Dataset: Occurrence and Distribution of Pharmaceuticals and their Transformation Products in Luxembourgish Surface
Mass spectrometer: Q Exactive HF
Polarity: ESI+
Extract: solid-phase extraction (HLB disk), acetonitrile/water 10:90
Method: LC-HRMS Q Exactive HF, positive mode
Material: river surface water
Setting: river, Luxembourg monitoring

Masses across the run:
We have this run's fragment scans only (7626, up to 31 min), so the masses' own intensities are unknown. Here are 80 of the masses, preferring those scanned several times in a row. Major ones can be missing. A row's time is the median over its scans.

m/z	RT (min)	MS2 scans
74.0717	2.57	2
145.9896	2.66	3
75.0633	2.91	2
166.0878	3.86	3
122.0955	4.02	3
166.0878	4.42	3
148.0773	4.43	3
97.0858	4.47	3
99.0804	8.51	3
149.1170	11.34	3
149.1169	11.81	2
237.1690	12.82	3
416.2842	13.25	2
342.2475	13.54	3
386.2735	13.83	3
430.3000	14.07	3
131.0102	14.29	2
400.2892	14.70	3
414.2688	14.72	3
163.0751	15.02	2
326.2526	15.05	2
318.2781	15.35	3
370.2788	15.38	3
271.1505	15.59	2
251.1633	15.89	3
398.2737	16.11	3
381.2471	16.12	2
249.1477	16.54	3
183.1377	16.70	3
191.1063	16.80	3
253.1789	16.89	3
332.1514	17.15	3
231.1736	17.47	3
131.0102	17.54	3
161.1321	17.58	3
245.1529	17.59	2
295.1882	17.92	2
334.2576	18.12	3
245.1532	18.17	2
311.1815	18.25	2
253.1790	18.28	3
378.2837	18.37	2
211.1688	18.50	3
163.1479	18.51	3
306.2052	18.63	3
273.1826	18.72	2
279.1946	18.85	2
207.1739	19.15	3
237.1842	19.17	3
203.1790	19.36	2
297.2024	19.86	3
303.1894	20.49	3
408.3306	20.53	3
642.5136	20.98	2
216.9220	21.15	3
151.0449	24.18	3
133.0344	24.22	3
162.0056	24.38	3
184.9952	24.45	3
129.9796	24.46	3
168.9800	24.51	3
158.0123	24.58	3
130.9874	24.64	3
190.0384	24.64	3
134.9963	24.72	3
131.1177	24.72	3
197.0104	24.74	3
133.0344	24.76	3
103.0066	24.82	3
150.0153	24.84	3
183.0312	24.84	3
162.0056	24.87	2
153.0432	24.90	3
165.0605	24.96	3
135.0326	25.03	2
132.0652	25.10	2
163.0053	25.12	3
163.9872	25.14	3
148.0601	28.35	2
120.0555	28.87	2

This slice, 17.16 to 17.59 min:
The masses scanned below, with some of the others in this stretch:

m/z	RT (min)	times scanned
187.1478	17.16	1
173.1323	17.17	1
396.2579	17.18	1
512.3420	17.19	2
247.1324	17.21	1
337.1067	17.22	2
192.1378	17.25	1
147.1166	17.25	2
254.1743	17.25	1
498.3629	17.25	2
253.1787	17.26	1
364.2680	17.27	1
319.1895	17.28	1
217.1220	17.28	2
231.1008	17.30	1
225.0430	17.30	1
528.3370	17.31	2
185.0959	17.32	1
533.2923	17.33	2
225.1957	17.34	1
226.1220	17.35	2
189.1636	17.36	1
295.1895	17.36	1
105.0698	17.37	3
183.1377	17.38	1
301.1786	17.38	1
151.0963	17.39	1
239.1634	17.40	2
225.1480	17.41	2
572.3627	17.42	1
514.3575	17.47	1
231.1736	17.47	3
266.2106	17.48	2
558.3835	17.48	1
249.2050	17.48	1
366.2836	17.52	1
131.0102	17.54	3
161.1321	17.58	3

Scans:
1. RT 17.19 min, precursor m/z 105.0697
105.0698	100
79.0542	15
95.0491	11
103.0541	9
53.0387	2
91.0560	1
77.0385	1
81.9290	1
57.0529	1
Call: Composition C8H9+; not identified further.

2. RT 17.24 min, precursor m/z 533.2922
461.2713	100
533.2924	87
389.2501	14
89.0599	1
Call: Best ion formula, uncertain: C24H46NaO11+. A better scan would help confirm this.
Annotated peaks:
- m/z 533.2924 precursor
- m/z 389.2501 C18H38NaO7+

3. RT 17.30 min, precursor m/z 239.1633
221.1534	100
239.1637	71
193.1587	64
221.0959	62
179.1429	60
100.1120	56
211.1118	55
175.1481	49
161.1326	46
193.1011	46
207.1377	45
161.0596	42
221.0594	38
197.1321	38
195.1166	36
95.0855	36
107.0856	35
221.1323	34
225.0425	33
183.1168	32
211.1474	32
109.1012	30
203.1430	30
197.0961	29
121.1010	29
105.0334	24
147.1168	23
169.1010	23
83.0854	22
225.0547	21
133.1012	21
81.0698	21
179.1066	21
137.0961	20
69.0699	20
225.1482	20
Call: Composition C14H23O3+; not identified further.
Annotated peaks:
- m/z 239.1637 precursor
- m/z 225.1482 C13H21O3+ (CH2 lost)
- m/z 221.1534 C14H21O2+ (H2O lost)
- m/z 207.1377 C13H19O2+ (CH4O lost)
- m/z 203.1430 C14H19O+ (2 H2O lost)
- m/z 193.1587 C13H21O+ (CH2O2 lost)
- m/z 179.1429 C12H19O+ (C2H4O2 lost)
- m/z 179.1066 C11H15O2+ (C3H8O lost)
- m/z 175.1481 C13H19+ (CH2O2 + H2O lost)
- m/z 169.1010 C13H13+
- m/z 161.1326 C12H17+ (C2H6O3 lost)
- m/z 147.1168 C11H15+ (C3H8O3 lost)
- m/z 137.0961 C9H13O+
- m/z 133.1012 C10H13+
- m/z 121.1010 C9H13+
- m/z 109.1012 C8H13+
- m/z 107.0856 C8H11+
- m/z 105.0334 C7H5O+
- m/z 95.0855 C7H11+
- m/z 83.0854 C6H11+
- m/z 81.0698 C6H9+
- m/z 69.0699 C5H9+

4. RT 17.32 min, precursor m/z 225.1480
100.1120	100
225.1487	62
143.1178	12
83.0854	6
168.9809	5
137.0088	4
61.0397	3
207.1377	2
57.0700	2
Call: Best ion formula, uncertain: C13H21O3+. A better scan would help confirm this.

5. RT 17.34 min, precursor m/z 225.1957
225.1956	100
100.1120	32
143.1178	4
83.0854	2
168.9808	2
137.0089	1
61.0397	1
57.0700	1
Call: [M+H]+ of C13H24N2O: Dicyclohexylurea, O=C(NC1CCCCC1)NC1CCCCC1. Likely class: Organic carbonic acids and derivatives.
Structure candidates for C13H24N2O [M+H]+, most likely first:
- Dicyclohexylurea, O=C(NC1CCCCC1)NC1CCCCC1, p=0.97
- other, p=0.03
Annotated peaks:
- m/z 225.1956 precursor
- m/z 143.1178 C7H15N2O+ (*NC(=O)NC1CCCCC1)
- m/z 100.1120 C6H14N+ (*NC1CCCCC1)
- m/z 83.0854 C6H11+ (*C1CCCCC1)

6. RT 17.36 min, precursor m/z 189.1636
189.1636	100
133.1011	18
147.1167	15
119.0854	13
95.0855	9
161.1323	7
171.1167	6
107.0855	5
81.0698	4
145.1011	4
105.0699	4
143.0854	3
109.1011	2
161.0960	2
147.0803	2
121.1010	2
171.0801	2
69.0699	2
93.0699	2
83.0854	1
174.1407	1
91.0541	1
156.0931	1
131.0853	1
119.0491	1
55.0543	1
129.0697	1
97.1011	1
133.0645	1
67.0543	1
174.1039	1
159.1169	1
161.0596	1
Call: Composition C14H21+; not identified further.
Annotated peaks:
- m/z 189.1636 precursor
- m/z 161.1323 C12H17+ (C2H4 lost)
- m/z 147.1167 C11H15+ (C3H6 lost)
- m/z 145.1011 C11H13+ (C3H8 lost)
- m/z 133.1011 C10H13+ (C4H8 lost)
- m/z 131.0853 C10H11+ (C4H10 lost)
- m/z 121.1010 C9H13+ (C5H8 lost)
- m/z 119.0854 C9H11+ (C5H10 lost)
- m/z 109.1011 C8H13+ (C6H8 lost)
- m/z 107.0855 C8H11+ (C6H10 lost)
- m/z 105.0699 C8H9+ (C6H12 lost)
- m/z 95.0855 C7H11+ (C7H10 lost)
- m/z 93.0699 C7H9+ (C7H12 lost)
- m/z 91.0541 C7H7+ (C7H14 lost)
- m/z 83.0854 C6H11+
- m/z 81.0698 C6H9+
- m/z 69.0699 C5H9+
- m/z 55.0543 C4H7+

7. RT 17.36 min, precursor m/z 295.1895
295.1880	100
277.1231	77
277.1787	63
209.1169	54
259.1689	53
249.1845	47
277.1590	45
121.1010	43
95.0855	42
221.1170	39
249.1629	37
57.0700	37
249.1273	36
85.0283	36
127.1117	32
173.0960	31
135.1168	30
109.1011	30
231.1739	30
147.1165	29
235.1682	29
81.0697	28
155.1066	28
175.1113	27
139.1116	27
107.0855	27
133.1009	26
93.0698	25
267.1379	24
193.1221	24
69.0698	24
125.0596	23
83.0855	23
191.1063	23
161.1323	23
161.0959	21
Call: C17H27O4+; most likely C17H26O4 as [M+H]+. No structure assigned.
Annotated peaks:
- m/z 295.1880 precursor
- m/z 277.1787 C17H25O3+ (H2O lost)
- m/z 259.1689 C17H23O2+ (2 H2O lost)
- m/z 249.1845 C16H25O2+ (CH2O2 lost)
- m/z 235.1682 C15H23O2+ (C2H4O2 lost)
- m/z 231.1739 C16H23O+ (CH2O2 + H2O lost)
- m/z 221.1170 C13H17O3+ (C4H10O lost)
- m/z 209.1169 C12H17O3+ (C5H10O lost)
- m/z 193.1221 C12H17O2+
- m/z 191.1063 C12H15O2+
- m/z 175.1113 C12H15O+
- m/z 161.1323 C12H17+
- m/z 161.0959 C11H13O+
- m/z 155.1066 C9H15O2+
- m/z 147.1165 C11H15+
- m/z 139.1116 C9H15O+
- m/z 135.1168 C10H15+
- m/z 133.1009 C10H13+
- m/z 127.1117 C8H15O+
- m/z 125.0596 C7H9O2+
- m/z 121.1010 C9H13+
- m/z 109.1011 C8H13+
- m/z 107.0855 C8H11+
- m/z 95.0855 C7H11+
- m/z 93.0698 C7H9+
- m/z 85.0283 C4H5O2+
- m/z 83.0855 C6H11+
- m/z 81.0697 C6H9+
- m/z 69.0698 C5H9+
- m/z 57.0700 C4H9+

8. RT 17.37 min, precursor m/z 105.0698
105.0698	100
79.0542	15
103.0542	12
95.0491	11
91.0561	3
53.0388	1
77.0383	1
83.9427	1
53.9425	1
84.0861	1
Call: Composition C8H9+; not identified further.

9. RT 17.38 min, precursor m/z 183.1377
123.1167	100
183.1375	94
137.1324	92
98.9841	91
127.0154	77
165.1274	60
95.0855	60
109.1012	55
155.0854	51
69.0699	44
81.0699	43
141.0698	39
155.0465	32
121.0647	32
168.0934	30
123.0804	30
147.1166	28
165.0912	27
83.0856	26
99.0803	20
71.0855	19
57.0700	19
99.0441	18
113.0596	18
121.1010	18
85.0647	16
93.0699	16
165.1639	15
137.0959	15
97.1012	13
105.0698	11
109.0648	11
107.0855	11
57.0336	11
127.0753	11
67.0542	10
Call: C11H19O2+; most likely C11H18O2 as [M+H]+. No structure assigned.
Structure candidates for C11H18O2 [M+H]+, most likely first:
- 6-(3-hexenyl)tetrahydro-2H-pyran-2-one, CCC=CCCC1CCCC(=O)O1, p=0.15
- 4-Hydroxy-4-methyl-7-decenoic acid gamma-lactone, CCC=CCCC1(C)CCC(=O)O1, p=0.06
- other, p=0.79
Annotated peaks:
- m/z 183.1375 precursor
- m/z 165.1274 C11H17O+ (H2O lost)
- m/z 147.1166 C11H15+ (2 H2O lost)
- m/z 137.1324 C10H17+ (CH2O2 lost)
- m/z 137.0959 C9H13O+ (C2H6O lost)
- m/z 127.0753 C7H11O2+ (C4H8 lost)
- m/z 123.1167 C9H15+ (C2H4O2 lost)
- m/z 123.0804 C8H11O+ (C3H8O lost)
- m/z 121.1010 C9H13+ (C2H6O2 lost)
- m/z 121.0647 C8H9O+
- m/z 113.0596 C6H9O2+ (C5H10 lost)
- m/z 109.1012 C8H13+ (C3H6O2 lost)
- m/z 109.0648 C7H9O+ (C4H10O lost)
- m/z 107.0855 C8H11+ (C3H8O2 lost)
- m/z 105.0698 C8H9+
- m/z 99.0803 C6H11O+ (C5H8O lost)
- m/z 99.0441 C5H7O2+ (C6H12 lost)
- m/z 97.1012 C7H13+ (C4H6O2 lost)
- m/z 95.0855 C7H11+ (C4H8O2 lost)
- m/z 93.0699 C7H9+ (C4H10O2 lost)
- m/z 85.0647 C5H9O+ (C6H10O lost)
- m/z 83.0856 C6H11+
- m/z 81.0699 C6H9+
- m/z 71.0855 C5H11+
- m/z 69.0699 C5H9+
- m/z 67.0542 C5H7+
- m/z 57.0700 C4H9+
- m/z 57.0336 C3H5O+

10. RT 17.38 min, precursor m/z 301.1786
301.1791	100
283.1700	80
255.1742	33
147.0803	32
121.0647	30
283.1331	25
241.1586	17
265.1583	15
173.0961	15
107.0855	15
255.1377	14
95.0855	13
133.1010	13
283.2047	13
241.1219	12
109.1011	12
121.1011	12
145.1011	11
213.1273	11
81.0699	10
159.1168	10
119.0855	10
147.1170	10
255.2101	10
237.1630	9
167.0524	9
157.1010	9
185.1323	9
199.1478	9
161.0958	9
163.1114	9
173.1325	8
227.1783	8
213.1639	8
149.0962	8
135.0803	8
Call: Composition C19H25O3+; not identified further.
Annotated peaks:
- m/z 301.1791 precursor
- m/z 283.1700 C19H23O2+ (H2O lost)
- m/z 265.1583 C19H21O+ (2 H2O lost)
- m/z 255.1742 C18H23O+ (CH2O2 lost)
- m/z 255.1377 C17H19O2+ (C2H6O lost)
- m/z 241.1586 C17H21O+ (C2H4O2 lost)
- m/z 241.1219 C16H17O2+ (C3H8O lost)
- m/z 237.1630 C18H21+ (CH2O2 + H2O lost)
- m/z 227.1783 C17H23+ (C2H2O3 lost)
- m/z 213.1639 C16H21+ (C3H4O3 lost)
- m/z 213.1273 C15H17O+ (C4H8O2 lost)
- m/z 199.1478 C15H19+
- m/z 185.1323 C14H17+
- m/z 173.1325 C13H17+
- m/z 173.0961 C12H13O+
- m/z 163.1114 C11H15O+
- m/z 161.0958 C11H13O+
- m/z 159.1168 C12H15+
- m/z 157.1010 C12H13+
- m/z 149.0962 C10H13O+
- m/z 147.1170 C11H15+
- m/z 147.0803 C10H11O+
- m/z 145.1011 C11H13+
- m/z 135.0803 C9H11O+
- m/z 133.1010 C10H13+
- m/z 121.1011 C9H13+
- m/z 121.0647 C8H9O+
- m/z 119.0855 C9H11+
- m/z 109.1011 C8H13+
- m/z 107.0855 C8H11+
- m/z 95.0855 C7H11+
- m/z 81.0699 C6H9+

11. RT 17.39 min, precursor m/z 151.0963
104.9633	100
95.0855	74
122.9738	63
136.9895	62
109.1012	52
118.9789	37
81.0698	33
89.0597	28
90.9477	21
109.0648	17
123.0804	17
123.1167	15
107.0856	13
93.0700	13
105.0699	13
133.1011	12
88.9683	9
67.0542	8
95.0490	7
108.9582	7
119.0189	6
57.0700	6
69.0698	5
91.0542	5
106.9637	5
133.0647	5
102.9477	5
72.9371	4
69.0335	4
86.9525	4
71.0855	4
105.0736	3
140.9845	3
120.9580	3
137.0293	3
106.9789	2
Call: C6H15O4+; most likely C6H14O4 as [M+H]+. No structure assigned. Some main peaks are unassigned, so the spectrum may be mixed.

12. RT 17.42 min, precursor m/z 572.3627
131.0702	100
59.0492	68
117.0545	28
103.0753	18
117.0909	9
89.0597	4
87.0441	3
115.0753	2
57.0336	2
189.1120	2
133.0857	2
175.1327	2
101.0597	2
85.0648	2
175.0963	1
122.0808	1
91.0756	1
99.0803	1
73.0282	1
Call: C26H54NO12+; most likely C26H50O12 as [M+NH4]+. No structure assigned.
Annotated peaks:
- m/z 131.0702 C6H11O3+
- m/z 117.0909 C6H13O2+
- m/z 117.0545 C5H9O3+
- m/z 103.0753 C5H11O2+
- m/z 59.0492 C3H7O+

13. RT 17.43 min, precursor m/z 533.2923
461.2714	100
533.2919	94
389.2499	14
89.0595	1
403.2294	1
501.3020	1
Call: Best ion formula, uncertain: C24H46NaO11+.
Annotated peaks:
- m/z 533.2919 precursor
- m/z 389.2499 C18H38NaO7+

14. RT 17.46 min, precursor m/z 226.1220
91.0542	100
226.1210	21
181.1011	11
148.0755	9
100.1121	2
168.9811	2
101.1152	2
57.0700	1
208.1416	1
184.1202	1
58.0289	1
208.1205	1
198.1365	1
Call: Composition C15H16NO+; not identified further.
Annotated peaks:
- m/z 226.1210 precursor
- m/z 181.1011 C14H13+ (CH3NO lost)
- m/z 148.0755 C9H10NO+ (C6H6 lost)
- m/z 91.0542 C7H7+

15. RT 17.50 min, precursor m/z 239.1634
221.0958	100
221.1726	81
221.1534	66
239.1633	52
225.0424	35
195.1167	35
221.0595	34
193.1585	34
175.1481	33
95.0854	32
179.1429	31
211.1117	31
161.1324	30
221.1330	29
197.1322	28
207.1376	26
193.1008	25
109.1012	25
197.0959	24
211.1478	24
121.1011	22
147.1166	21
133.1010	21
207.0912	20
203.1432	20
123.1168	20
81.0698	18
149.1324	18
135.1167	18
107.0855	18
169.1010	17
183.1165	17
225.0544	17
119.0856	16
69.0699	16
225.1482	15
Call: Composition C14H23O3+; not identified further.

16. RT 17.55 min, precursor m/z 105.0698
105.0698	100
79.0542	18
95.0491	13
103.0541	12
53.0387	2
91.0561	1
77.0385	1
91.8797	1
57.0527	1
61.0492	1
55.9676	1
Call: Composition C8H9+; not identified further.

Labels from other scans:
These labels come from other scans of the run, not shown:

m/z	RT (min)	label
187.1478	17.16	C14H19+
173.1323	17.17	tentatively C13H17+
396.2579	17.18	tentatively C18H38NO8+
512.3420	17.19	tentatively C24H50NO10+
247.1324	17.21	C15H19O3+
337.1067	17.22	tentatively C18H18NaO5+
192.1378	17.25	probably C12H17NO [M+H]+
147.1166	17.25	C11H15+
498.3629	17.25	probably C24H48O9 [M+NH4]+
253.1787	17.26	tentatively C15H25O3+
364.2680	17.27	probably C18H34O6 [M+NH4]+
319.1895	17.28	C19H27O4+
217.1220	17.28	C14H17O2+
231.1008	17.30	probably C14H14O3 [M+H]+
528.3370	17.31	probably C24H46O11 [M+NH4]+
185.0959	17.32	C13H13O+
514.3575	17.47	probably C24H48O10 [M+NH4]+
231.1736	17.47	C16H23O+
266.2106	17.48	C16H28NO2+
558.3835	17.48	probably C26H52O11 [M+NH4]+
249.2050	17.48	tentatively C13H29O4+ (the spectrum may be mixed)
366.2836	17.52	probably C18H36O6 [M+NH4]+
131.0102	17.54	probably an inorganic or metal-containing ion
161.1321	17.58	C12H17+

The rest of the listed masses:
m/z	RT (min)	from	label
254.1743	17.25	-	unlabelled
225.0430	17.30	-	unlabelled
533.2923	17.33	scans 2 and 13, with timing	probably [M+Na]+ of the molecule that gives 528.3370 (C24H46O11)
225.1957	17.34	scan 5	Dicyclohexylurea, C13H24N2O [M+H]+, usually a lab contaminant
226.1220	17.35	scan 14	C15H16NO+
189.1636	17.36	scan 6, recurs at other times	C14H21+ (perhaps background, or a peak's tail)
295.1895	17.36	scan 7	probably C17H26O4 [M+H]+
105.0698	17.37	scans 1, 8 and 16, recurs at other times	probably C8H9+ (perhaps background, or a peak's tail)
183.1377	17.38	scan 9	probably C11H18O2 [M+H]+
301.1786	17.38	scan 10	C19H25O3+
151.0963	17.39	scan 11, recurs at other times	probably C6H14O4 [M+H]+ (the spectrum may be mixed) (perhaps background, or a peak's tail)
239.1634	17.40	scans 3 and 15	C14H23O3+
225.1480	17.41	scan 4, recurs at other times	tentatively C13H21O3+ (perhaps background, or a peak's tail)
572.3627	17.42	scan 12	probably C26H50O12 [M+NH4]+

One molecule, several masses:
- At 17.31 min, 2 masses probably come from one molecule, C24H46O11: 528.3370 [M+NH4]+ and 533.2923 [M+Na]+.